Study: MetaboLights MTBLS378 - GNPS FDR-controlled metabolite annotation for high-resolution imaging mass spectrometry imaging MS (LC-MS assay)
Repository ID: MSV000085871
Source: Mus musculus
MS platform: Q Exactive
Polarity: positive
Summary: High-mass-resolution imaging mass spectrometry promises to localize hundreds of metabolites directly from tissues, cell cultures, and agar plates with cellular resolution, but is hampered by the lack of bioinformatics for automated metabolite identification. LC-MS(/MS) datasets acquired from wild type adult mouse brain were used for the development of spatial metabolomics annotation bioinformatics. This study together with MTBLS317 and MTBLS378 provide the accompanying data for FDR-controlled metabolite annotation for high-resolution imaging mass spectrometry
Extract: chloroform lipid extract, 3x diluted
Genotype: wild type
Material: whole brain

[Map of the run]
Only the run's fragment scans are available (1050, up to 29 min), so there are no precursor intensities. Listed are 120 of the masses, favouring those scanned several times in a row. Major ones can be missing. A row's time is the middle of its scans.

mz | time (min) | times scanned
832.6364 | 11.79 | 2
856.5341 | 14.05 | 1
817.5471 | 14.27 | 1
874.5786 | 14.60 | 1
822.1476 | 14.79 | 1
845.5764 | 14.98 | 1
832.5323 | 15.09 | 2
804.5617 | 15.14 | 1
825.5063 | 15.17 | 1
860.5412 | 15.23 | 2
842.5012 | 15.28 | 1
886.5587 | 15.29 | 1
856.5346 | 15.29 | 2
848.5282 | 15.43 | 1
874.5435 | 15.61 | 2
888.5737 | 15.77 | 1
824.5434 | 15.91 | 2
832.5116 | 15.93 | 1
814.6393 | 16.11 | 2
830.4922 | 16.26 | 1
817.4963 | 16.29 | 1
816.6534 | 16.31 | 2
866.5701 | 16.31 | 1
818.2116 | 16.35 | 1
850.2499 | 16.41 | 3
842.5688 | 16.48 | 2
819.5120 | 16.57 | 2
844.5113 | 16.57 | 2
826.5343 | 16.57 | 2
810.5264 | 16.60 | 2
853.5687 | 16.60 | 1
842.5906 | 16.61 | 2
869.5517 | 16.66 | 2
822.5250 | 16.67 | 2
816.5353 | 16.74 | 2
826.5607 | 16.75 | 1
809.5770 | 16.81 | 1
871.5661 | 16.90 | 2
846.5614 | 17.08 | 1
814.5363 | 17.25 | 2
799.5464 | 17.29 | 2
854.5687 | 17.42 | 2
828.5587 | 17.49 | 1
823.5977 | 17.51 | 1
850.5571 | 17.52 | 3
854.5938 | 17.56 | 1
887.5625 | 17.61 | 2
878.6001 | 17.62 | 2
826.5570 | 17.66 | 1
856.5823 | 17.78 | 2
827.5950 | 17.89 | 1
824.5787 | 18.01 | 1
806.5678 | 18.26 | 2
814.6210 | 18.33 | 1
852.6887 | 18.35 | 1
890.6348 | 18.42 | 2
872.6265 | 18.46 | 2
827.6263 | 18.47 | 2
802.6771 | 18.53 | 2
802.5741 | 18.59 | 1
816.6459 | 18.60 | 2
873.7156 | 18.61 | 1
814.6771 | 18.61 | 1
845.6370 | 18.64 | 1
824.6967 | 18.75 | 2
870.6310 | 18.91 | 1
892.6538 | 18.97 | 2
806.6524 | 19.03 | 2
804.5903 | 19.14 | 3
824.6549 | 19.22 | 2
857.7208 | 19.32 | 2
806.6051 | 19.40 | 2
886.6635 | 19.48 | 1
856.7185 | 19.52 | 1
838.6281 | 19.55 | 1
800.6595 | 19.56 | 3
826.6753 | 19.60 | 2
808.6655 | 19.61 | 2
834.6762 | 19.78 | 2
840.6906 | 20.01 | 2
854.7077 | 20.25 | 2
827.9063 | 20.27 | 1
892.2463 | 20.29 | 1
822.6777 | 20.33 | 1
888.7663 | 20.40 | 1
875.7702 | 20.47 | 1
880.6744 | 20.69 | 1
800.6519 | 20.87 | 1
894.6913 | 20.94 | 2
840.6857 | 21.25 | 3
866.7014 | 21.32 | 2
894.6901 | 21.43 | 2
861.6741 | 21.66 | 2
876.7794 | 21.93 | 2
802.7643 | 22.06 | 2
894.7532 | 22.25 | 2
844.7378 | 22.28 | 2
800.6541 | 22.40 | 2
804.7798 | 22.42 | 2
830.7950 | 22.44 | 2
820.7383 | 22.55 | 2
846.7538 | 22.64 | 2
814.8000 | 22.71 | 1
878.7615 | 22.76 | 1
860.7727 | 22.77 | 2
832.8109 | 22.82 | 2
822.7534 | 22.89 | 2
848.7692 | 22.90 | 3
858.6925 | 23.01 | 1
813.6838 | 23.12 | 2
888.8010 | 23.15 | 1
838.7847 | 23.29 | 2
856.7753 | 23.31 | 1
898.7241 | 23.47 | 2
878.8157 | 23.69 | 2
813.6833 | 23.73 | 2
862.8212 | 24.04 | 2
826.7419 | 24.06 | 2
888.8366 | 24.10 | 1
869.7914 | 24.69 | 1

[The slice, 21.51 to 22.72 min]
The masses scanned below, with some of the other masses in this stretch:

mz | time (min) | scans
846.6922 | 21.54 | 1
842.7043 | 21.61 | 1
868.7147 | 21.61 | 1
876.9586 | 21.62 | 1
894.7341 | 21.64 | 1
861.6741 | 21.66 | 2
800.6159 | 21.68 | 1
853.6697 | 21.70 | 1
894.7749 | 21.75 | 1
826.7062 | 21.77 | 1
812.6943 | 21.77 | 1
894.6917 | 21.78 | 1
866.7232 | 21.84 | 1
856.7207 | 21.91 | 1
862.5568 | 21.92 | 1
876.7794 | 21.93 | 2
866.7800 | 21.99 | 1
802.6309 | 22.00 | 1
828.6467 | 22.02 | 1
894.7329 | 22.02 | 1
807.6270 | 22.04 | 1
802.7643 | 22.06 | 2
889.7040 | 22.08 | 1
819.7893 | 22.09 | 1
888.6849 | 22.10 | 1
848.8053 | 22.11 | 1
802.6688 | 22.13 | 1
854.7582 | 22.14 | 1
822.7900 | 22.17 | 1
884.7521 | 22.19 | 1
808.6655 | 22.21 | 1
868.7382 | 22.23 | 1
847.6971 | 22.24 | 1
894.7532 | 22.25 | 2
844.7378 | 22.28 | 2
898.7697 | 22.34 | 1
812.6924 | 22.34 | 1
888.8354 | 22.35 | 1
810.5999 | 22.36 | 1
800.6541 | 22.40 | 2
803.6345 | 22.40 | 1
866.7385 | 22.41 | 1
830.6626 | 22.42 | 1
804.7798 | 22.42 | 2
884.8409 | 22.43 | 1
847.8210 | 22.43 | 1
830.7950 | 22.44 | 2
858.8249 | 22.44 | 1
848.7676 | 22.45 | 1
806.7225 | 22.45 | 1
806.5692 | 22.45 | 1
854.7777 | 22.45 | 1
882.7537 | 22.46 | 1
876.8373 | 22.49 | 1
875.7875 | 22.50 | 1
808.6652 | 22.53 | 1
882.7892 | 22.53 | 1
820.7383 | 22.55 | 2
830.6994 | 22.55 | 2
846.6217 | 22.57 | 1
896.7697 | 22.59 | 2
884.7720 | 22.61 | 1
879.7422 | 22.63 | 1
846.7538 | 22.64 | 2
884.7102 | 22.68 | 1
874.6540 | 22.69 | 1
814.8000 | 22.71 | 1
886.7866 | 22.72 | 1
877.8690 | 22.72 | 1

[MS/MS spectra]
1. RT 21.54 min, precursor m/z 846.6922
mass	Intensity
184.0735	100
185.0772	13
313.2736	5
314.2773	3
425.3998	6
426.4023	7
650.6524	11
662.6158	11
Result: Fragments are those of a phosphatidylcholine. Mass fits PC 40:0, C48H96NO8P, as [M+H]+.
Fragment ions: m/z 425.3998 C27H53O3+ | m/z 313.2736 C19H37O3+

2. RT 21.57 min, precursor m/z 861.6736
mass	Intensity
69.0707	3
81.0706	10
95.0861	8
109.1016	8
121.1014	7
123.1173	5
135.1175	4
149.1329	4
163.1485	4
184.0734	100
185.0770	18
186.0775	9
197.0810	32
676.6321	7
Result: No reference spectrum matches. Formula: undetermined. Fragments with one fitting formula: 121.1014 C9H13+, 109.1016 C8H13+.

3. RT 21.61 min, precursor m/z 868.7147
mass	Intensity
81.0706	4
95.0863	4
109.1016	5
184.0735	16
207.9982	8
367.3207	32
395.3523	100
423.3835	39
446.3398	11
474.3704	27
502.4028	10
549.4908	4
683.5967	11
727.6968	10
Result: The ion is C51H99NO7P+. Class: Glycerophospholipids.
Fragment ions: m/z 727.6968 C49H91O3+ | m/z 502.4028 C28H57NO4P+ | m/z 474.3704 C26H53NO4P+ | m/z 423.3835 C27H51O3+ | m/z 395.3523 C25H47O3+ | m/z 367.3207 C23H43O3+ | m/z 109.1016 C8H13+

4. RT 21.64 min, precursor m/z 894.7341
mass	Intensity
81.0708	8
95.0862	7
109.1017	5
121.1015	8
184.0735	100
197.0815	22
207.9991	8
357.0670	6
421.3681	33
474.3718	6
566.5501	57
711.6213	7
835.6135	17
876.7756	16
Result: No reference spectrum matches. Formula: undetermined. Fragments with one fitting formula: 121.1015 C9H13+.

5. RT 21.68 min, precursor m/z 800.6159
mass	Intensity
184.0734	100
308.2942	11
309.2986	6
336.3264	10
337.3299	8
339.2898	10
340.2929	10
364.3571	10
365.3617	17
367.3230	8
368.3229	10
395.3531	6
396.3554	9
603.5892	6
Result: The ion is C45H87NO8P+. Class: Glycerophospholipids.
Fragment ions: m/z 364.3571 C24H46NO+ | m/z 339.2898 C21H39O3+ | m/z 336.3264 C22H42NO+ | m/z 308.2942 C20H38NO+

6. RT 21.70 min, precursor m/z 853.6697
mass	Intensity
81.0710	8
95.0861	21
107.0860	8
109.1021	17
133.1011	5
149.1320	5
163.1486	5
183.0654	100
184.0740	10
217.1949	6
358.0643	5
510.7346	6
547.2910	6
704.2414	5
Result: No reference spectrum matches. Formula: undetermined. Fragments with one fitting formula: 149.1320 C11H17+, 133.1011 C10H13+.

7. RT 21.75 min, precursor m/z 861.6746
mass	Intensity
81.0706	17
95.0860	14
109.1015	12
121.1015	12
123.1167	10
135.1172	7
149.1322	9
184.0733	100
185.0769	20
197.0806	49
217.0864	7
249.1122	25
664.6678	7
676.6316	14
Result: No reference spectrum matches. Formula: undetermined. Fragments with one fitting formula: 149.1322 C11H17+, 135.1172 C10H15+, 123.1167 C9H15+, 121.1015 C9H13+, 109.1015 C8H13+.

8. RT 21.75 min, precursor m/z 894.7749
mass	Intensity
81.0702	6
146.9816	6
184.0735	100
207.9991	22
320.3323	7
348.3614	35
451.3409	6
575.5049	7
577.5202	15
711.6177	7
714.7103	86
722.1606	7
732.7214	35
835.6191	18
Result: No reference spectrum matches. Formula: undetermined. Precursor loses C6H10O5 to 732.7214, C6H12O6 to 714.7103. Fragments with one fitting formula: 81.0702 C6H9+.

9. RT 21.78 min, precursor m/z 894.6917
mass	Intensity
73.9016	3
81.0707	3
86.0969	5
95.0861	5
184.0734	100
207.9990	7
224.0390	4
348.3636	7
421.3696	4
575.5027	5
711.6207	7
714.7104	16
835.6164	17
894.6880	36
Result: Probably PC 44:4, C52H96NO8P, as [M+H]+.
Fragment ions: m/z 894.6880 C52H97NO8P+ (precursor) | m/z 714.7104 C48H92NO2+ | m/z 575.5027 C37H67O4+ | m/z 95.0861 C7H11+ | m/z 86.0969 C5H12N+

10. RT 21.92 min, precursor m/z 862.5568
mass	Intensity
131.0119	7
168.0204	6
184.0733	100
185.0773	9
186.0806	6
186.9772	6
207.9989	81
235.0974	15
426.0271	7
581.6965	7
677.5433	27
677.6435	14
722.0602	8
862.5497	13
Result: The ion is C46H82NNaO10P+. Class: Glycerophospholipids.
Fragment ions: m/z 862.5497 C46H82NNaO10P+ (precursor) | m/z 207.9989 C3H8NNaO6P+ | m/z 186.9772 C4H5NaO5P+

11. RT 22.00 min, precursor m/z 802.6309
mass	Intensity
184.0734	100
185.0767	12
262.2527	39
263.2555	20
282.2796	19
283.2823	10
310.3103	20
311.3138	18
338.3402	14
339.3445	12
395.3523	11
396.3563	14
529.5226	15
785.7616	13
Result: phosphatidylcholine; PC 37:1; C45H88NO8P; [M+H]+. Sum composition; the individual chains are not resolved.
Fragment ions: m/z 529.5226 C36H67NO+• | m/z 395.3523 C25H47O3+ | m/z 338.3402 C22H44NO+ | m/z 310.3103 C20H40NO+ | m/z 282.2796 C18H36NO+ | m/z 262.2527 C18H32N+

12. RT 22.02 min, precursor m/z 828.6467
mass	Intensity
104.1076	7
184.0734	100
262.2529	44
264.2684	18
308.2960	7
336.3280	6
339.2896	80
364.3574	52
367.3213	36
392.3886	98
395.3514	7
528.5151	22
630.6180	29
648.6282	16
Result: The ion is C47H91NO8P+. Class: Glycerophospholipids.
Fragment ions: m/z 648.6282 C42H82NO3+ | m/z 630.6180 C42H80NO2+ | m/z 395.3514 C25H47O3+ | m/z 392.3886 C26H50NO+ | m/z 367.3213 C23H43O3+ | m/z 364.3574 C24H46NO+ | m/z 339.2896 C21H39O3+ | m/z 264.2684 C18H34N+ | m/z 262.2529 C18H32N+ | m/z 104.1076 C5H14NO+

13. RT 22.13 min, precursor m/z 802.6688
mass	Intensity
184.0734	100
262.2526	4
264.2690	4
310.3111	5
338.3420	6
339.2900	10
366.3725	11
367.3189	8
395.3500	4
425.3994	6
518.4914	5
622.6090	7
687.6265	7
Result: Level 3: PC O-38:1 | C46H92NO7P | [M+H]+.
Fragment ions: m/z 687.6265 C45H83O4+ | m/z 518.4914 C34H64NO2+ | m/z 425.3994 C27H53O3+ | m/z 366.3725 C24H48NO+ | m/z 339.2900 C21H39O3+ | m/z 338.3420 C22H44NO+ | m/z 310.3111 C20H40NO+ | m/z 264.2690 C18H34N+ | m/z 262.2526 C18H32N+

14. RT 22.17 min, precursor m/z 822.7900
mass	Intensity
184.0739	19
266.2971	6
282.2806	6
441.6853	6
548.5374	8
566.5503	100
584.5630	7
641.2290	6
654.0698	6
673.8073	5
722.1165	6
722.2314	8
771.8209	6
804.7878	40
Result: The ion is C52H104NO5+.
Fragment ions: m/z 566.5503 C36H72NO3+

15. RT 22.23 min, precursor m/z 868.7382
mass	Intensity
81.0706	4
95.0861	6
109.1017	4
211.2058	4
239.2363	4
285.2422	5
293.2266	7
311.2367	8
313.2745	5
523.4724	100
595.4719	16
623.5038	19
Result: [M+NH4]+ of TG 52:6, C55H94O6 (rule-based lipid annotation).
Fragment ions: m/z 623.5038 C41H67O4+ | m/z 595.4719 C39H63O4+ | m/z 523.4724 C33H63O4+ | m/z 311.2367 C22H31O+ | m/z 293.2266 C22H29+ | m/z 285.2422 C17H33O3+ | m/z 211.2058 C14H27O+ | m/z 109.1017 C8H13+ | m/z 95.0861 C7H11+ | m/z 81.0706 C6H9+

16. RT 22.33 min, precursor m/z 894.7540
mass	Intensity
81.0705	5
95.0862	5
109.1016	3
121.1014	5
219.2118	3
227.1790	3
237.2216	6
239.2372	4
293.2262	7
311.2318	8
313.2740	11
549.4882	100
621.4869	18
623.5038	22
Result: triacylglycerol; TG 54:7; C57H96O6; [M+NH4]+.
Fragment ions: m/z 623.5038 C41H67O4+ | m/z 621.4869 C41H65O4+ | m/z 549.4882 C35H65O4+ | m/z 313.2740 C19H37O3+ | m/z 293.2262 C22H29+ | m/z 237.2216 C16H29O+ | m/z 121.1014 C9H13+ | m/z 95.0862 C7H11+ | m/z 81.0705 C6H9+

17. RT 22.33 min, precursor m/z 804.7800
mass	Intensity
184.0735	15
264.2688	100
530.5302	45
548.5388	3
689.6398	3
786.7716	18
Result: Tentatively CCCCCCCCCCCCCC=CC(O)C(COC(=O)CCCCCCCCCCCCCCC)NC(=O)CCCCCCCCCCCCCCCCC or a related isomer (C52H101NO4, [M+H]+). Class: Fatty Acyls.
Fragment ions: m/z 530.5302 C36H68NO+ | m/z 264.2688 C18H34N+

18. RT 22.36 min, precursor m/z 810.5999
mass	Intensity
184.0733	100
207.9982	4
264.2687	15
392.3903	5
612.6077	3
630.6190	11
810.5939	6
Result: [M+H]+ of PC 38:4, C46H84NO8P (rule-based lipid annotation).
Fragment ions: m/z 810.5939 C46H85NO8P+ (precursor) | m/z 630.6190 C42H80NO2+ | m/z 264.2687 C18H34N+

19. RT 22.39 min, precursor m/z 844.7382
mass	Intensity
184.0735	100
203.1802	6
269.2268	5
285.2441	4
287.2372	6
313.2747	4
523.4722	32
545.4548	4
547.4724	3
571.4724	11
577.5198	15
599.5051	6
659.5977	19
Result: Lipid: TG 50:4 (C53H94O6, [M+NH4]+).
Fragment ions: m/z 659.5977 C43H79O4+ | m/z 577.5198 C37H69O4+ | m/z 571.4724 C37H63O4+ | m/z 545.4548 C35H61O4+ | m/z 523.4722 C33H63O4+ | m/z 287.2372 C20H31O+ | m/z 269.2268 C20H29+

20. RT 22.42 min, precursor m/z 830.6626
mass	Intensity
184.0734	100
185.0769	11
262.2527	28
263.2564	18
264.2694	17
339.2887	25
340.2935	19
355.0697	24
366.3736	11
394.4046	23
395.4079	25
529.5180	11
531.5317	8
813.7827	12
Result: Level 3: PC 39:1 | C47H92NO8P | [M+H]+.
Fragment ions: m/z 529.5180 C33H69O4+ | m/z 394.4046 C26H52NO+ | m/z 366.3736 C24H48NO+ | m/z 339.2887 C21H39O3+ | m/z 262.2527 C18H32N+

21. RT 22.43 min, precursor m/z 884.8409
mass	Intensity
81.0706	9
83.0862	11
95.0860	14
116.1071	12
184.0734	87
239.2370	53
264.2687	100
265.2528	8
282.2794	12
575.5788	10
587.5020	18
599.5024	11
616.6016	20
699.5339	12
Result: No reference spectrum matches. Formula: undetermined. Fragments with one fitting formula: 116.1071 C6H14NO+.

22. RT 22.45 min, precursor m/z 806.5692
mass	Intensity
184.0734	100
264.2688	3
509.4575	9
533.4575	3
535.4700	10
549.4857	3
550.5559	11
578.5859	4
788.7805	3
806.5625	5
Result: Fragments are those of a phosphatidylcholine. Mass fits PC 38:6, C46H80NO8P, as [M+H]+.
Fragment ions: m/z 806.5625 C46H81NO8P+ (precursor) | m/z 550.5559 C36H72NO2+ | m/z 535.4700 C34H63O4+ | m/z 509.4575 C32H61O4+

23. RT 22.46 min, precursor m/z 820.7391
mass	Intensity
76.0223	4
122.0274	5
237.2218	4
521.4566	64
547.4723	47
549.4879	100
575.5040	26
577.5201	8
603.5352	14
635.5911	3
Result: [M+NH4]+ of TG 48:2, C51H94O6 (rule-based lipid annotation).
Fragment ions: m/z 603.5352 C39H71O4+ | m/z 577.5201 C37H69O4+ | m/z 575.5040 C37H67O4+ | m/z 549.4879 C35H65O4+ | m/z 547.4723 C35H63O4+ | m/z 521.4566 C33H61O4+ | m/z 237.2218 C16H29O+

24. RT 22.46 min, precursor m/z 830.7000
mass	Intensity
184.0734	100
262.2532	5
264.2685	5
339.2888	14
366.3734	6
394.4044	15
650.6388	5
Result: ether phosphatidylcholine; PC O-40:1; C48H96NO7P; [M+H]+.
Fragment ions: m/z 394.4044 C26H52NO+ | m/z 366.3734 C24H48NO+ | m/z 339.2888 C21H39O3+ | m/z 264.2685 C18H34N+ | m/z 262.2532 C18H32N+

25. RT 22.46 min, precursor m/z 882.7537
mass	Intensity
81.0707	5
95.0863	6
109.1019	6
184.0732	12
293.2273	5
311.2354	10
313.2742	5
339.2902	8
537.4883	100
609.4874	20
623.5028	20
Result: triacylglycerol; TG 53:6; C56H96O6; [M+NH4]+.
Fragment ions: m/z 623.5028 C41H67O4+ | m/z 609.4874 C40H65O4+ | m/z 537.4883 C34H65O4+ | m/z 313.2742 C19H37O3+ | m/z 109.1019 C8H13+ | m/z 95.0863 C7H11+ | m/z 81.0707 C6H9+

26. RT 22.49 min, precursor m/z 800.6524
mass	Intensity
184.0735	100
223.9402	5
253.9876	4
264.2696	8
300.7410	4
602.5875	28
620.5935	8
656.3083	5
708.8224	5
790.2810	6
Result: Level 3: PC O-38:2 | C46H90NO7P | [M+H]+.
Fragment ions: m/z 602.5875 C40H76NO2+

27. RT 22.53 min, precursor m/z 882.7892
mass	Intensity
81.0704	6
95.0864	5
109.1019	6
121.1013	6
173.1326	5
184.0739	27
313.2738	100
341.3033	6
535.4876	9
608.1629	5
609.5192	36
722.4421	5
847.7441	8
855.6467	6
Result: Best ion formula, uncertain: C57H104NO5+.
Fragment ions: m/z 535.4876 C38H63O+ | m/z 313.2738 C19H37O3+ | m/z 173.1326 C13H17+ | m/z 121.1013 C9H13+ | m/z 109.1019 C8H13+ | m/z 95.0864 C7H11+ | m/z 81.0704 C6H9+

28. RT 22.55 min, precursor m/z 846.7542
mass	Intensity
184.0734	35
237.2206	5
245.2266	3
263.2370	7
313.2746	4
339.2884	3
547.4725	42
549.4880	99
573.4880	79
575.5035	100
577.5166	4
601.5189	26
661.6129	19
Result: triacylglycerol; TG 50:3; C53H96O6; [M+NH4]+.
Fragment ions: m/z 661.6129 C43H81O4+ | m/z 601.5189 C39H69O4+ | m/z 575.5035 C37H67O4+ | m/z 573.4880 C37H65O4+ | m/z 549.4880 C35H65O4+ | m/z 547.4725 C35H63O4+ | m/z 263.2370 C18H31O+ | m/z 237.2206 C16H29O+

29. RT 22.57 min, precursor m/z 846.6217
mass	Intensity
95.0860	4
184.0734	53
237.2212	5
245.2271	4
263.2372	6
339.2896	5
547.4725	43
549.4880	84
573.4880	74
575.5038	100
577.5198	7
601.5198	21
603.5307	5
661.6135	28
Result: C46H89NO10P+; most likely C46H88NO10P as [M+H]+. No structure assigned. Class: Glycerophospholipids.
Fragment ions: m/z 661.6135 C43H81O4+ | m/z 601.5198 C39H69O4+ | m/z 577.5198 C37H69O4+ | m/z 575.5038 C37H67O4+ | m/z 573.4880 C37H65O4+ | m/z 549.4880 C35H65O4+ | m/z 547.4725 C35H63O4+ | m/z 339.2896 C21H39O3+ | m/z 263.2372 C18H31O+ | m/z 237.2212 C16H29O+

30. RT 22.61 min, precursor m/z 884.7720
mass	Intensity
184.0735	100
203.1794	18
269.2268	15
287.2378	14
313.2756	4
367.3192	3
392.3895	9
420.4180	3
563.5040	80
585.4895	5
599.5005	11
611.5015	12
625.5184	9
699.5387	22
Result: Level 3: TG 53:5 | C56H98O6 | [M+NH4]+.
Fragment ions: m/z 625.5184 C41H69O4+ | m/z 611.5015 C40H67O4+ | m/z 563.5040 C36H67O4+ | m/z 392.3895 C26H50NO+ | m/z 269.2268 C20H29+ | m/z 203.1794 C15H23+

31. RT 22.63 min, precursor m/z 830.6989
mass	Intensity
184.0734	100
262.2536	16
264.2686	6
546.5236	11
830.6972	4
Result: Level 3: PC O-40:1 | C48H96NO7P | [M+H]+.
Fragment ions: m/z 830.6972 C48H97NO7P+ (precursor) | m/z 546.5236 C36H68NO2+ | m/z 264.2686 C18H34N+ | m/z 262.2536 C18H32N+

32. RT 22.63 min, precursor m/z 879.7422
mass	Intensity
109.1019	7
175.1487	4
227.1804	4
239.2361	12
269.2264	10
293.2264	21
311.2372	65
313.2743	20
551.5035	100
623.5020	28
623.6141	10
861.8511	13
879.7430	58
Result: C57H99O6+; most likely C57H98O6 as [M+H]+. No structure assigned. Class: Glycerolipids.
Fragment ions: m/z 879.7430 C57H99O6+ (precursor) | m/z 623.5020 C41H67O4+ | m/z 551.5035 C35H67O4+ | m/z 313.2743 C19H37O3+ | m/z 311.2372 C22H31O+ | m/z 293.2264 C22H29+ | m/z 269.2264 C20H29+ | m/z 239.2361 C16H31O+ | m/z 109.1019 C8H13+

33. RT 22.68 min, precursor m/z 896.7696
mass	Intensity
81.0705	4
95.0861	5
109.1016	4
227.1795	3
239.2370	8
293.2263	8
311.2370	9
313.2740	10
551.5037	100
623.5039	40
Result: Comes out with scan 32, and together they fit one molecule, C57H98O6, as [M+H]+ there and [M+NH4]+ here. [M+NH4]+ of TG 54:6, C57H98O6 (rule-based lipid annotation).
Fragment ions: m/z 623.5039 C41H67O4+ | m/z 551.5037 C35H67O4+ | m/z 313.2740 C19H37O3+ | m/z 311.2370 C22H31O+ | m/z 293.2263 C22H29+ | m/z 239.2370 C16H31O+ | m/z 95.0861 C7H11+

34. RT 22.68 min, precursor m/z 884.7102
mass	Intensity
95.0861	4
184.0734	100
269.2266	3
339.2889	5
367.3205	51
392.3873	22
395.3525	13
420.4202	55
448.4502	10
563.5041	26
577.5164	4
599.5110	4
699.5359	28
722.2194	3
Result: The ion is best explained as C51H99NO8P+.
Fragment ions: m/z 577.5164 C37H69O4+ | m/z 563.5041 C36H67O4+ | m/z 448.4502 C30H58NO+ | m/z 420.4202 C28H54NO+ | m/z 395.3525 C25H47O3+ | m/z 392.3873 C26H50NO+ | m/z 367.3205 C23H43O3+ | m/z 339.2889 C21H39O3+

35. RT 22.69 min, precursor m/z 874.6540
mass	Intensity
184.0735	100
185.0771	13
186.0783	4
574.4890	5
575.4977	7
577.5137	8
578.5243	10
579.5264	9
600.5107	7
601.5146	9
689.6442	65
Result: Level 3: PS 42:1 | C48H92NO10P | [M+H]+.
Fragment ions: m/z 689.6442 C45H85O4+ | m/z 600.5107 C35H71NO4P+

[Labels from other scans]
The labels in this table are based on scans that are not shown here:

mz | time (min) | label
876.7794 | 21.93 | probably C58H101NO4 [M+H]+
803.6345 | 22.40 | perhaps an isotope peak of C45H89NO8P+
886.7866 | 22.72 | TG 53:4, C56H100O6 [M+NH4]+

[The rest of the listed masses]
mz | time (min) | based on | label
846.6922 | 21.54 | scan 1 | PC 40:0, C48H96NO8P [M+H]+
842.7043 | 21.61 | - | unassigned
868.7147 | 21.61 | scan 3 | C51H99NO7P+
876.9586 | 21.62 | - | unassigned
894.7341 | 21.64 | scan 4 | unassigned
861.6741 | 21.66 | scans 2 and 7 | unassigned
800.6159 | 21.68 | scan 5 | C45H87NO8P+
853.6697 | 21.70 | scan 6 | unassigned
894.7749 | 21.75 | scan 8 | unassigned
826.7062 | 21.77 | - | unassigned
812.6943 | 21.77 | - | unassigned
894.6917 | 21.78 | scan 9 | likely PC 44:4, C52H96NO8P [M+H]+
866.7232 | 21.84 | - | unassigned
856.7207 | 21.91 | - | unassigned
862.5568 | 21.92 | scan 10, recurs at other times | C46H82NNaO10P+ (perhaps background, or a peak's tail)
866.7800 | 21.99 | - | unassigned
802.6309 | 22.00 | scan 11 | PC 37:1, C45H88NO8P [M+H]+
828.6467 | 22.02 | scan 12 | C47H91NO8P+
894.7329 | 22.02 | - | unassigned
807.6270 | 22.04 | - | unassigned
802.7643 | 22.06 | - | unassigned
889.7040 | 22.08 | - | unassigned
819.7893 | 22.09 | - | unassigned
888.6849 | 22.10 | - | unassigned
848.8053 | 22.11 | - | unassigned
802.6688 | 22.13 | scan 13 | PC O-38:1, C46H92NO7P [M+H]+
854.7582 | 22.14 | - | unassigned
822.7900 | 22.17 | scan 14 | C52H104NO5+
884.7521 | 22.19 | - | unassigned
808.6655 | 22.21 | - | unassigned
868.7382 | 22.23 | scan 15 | TG 52:6, C55H94O6 [M+NH4]+
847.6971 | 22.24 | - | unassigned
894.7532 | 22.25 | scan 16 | TG 54:7, C57H96O6 [M+NH4]+
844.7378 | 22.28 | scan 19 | TG 50:4, C53H94O6 [M+NH4]+
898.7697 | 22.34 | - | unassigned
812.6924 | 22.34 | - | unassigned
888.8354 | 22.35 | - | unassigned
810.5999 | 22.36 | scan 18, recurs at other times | PC 38:4, C46H84NO8P [M+H]+ (perhaps background, or a peak's tail)
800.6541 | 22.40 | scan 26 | PC O-38:2, C46H90NO7P [M+H]+
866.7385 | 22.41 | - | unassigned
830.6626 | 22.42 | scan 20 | PC 39:1, C47H92NO8P [M+H]+
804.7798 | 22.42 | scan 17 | tentatively CCCCCCCCCCCCCC=CC(O)C(COC(=O)CCCCCCCCCCCCCCC)NC(=O)CCCCCCCCCCCCCCCCC or an isomer, C52H101NO4 [M+H]+
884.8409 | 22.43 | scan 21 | unassigned
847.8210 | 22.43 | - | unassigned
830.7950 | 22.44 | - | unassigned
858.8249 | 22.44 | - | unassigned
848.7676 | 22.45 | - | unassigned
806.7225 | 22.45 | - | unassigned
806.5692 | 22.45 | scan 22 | PC 38:6, C46H80NO8P [M+H]+
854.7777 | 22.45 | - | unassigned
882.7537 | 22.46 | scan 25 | TG 53:6, C56H96O6 [M+NH4]+
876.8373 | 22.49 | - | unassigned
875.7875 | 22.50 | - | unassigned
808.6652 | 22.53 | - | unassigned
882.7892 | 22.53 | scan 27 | tentatively C57H104NO5+
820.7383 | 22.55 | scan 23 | TG 48:2, C51H94O6 [M+NH4]+
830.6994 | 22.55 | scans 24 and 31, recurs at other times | PC O-40:1, C48H96NO7P [M+H]+ (perhaps background, or a peak's tail)
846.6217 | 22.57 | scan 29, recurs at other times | probably C46H88NO10P [M+H]+ (perhaps background, or a peak's tail)
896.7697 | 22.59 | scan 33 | TG 54:6, C57H98O6 [M+NH4]+
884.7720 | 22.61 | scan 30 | TG 53:5, C56H98O6 [M+NH4]+
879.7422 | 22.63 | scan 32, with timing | probably [M+H]+ of the molecule that gives 896.7697 (TG 54:6)
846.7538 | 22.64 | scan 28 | TG 50:3, C53H96O6 [M+NH4]+
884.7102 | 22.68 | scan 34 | C51H99NO8P+
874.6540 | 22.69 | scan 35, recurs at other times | PS 42:1, C48H92NO10P [M+H]+ (perhaps background, or a peak's tail)
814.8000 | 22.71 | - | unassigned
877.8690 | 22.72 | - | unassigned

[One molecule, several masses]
- At 22.59 min, 2 masses probably come from one molecule, TG 54:6 (C57H98O6): 896.7697 [M+NH4]+ and 879.7422 [M+H]+.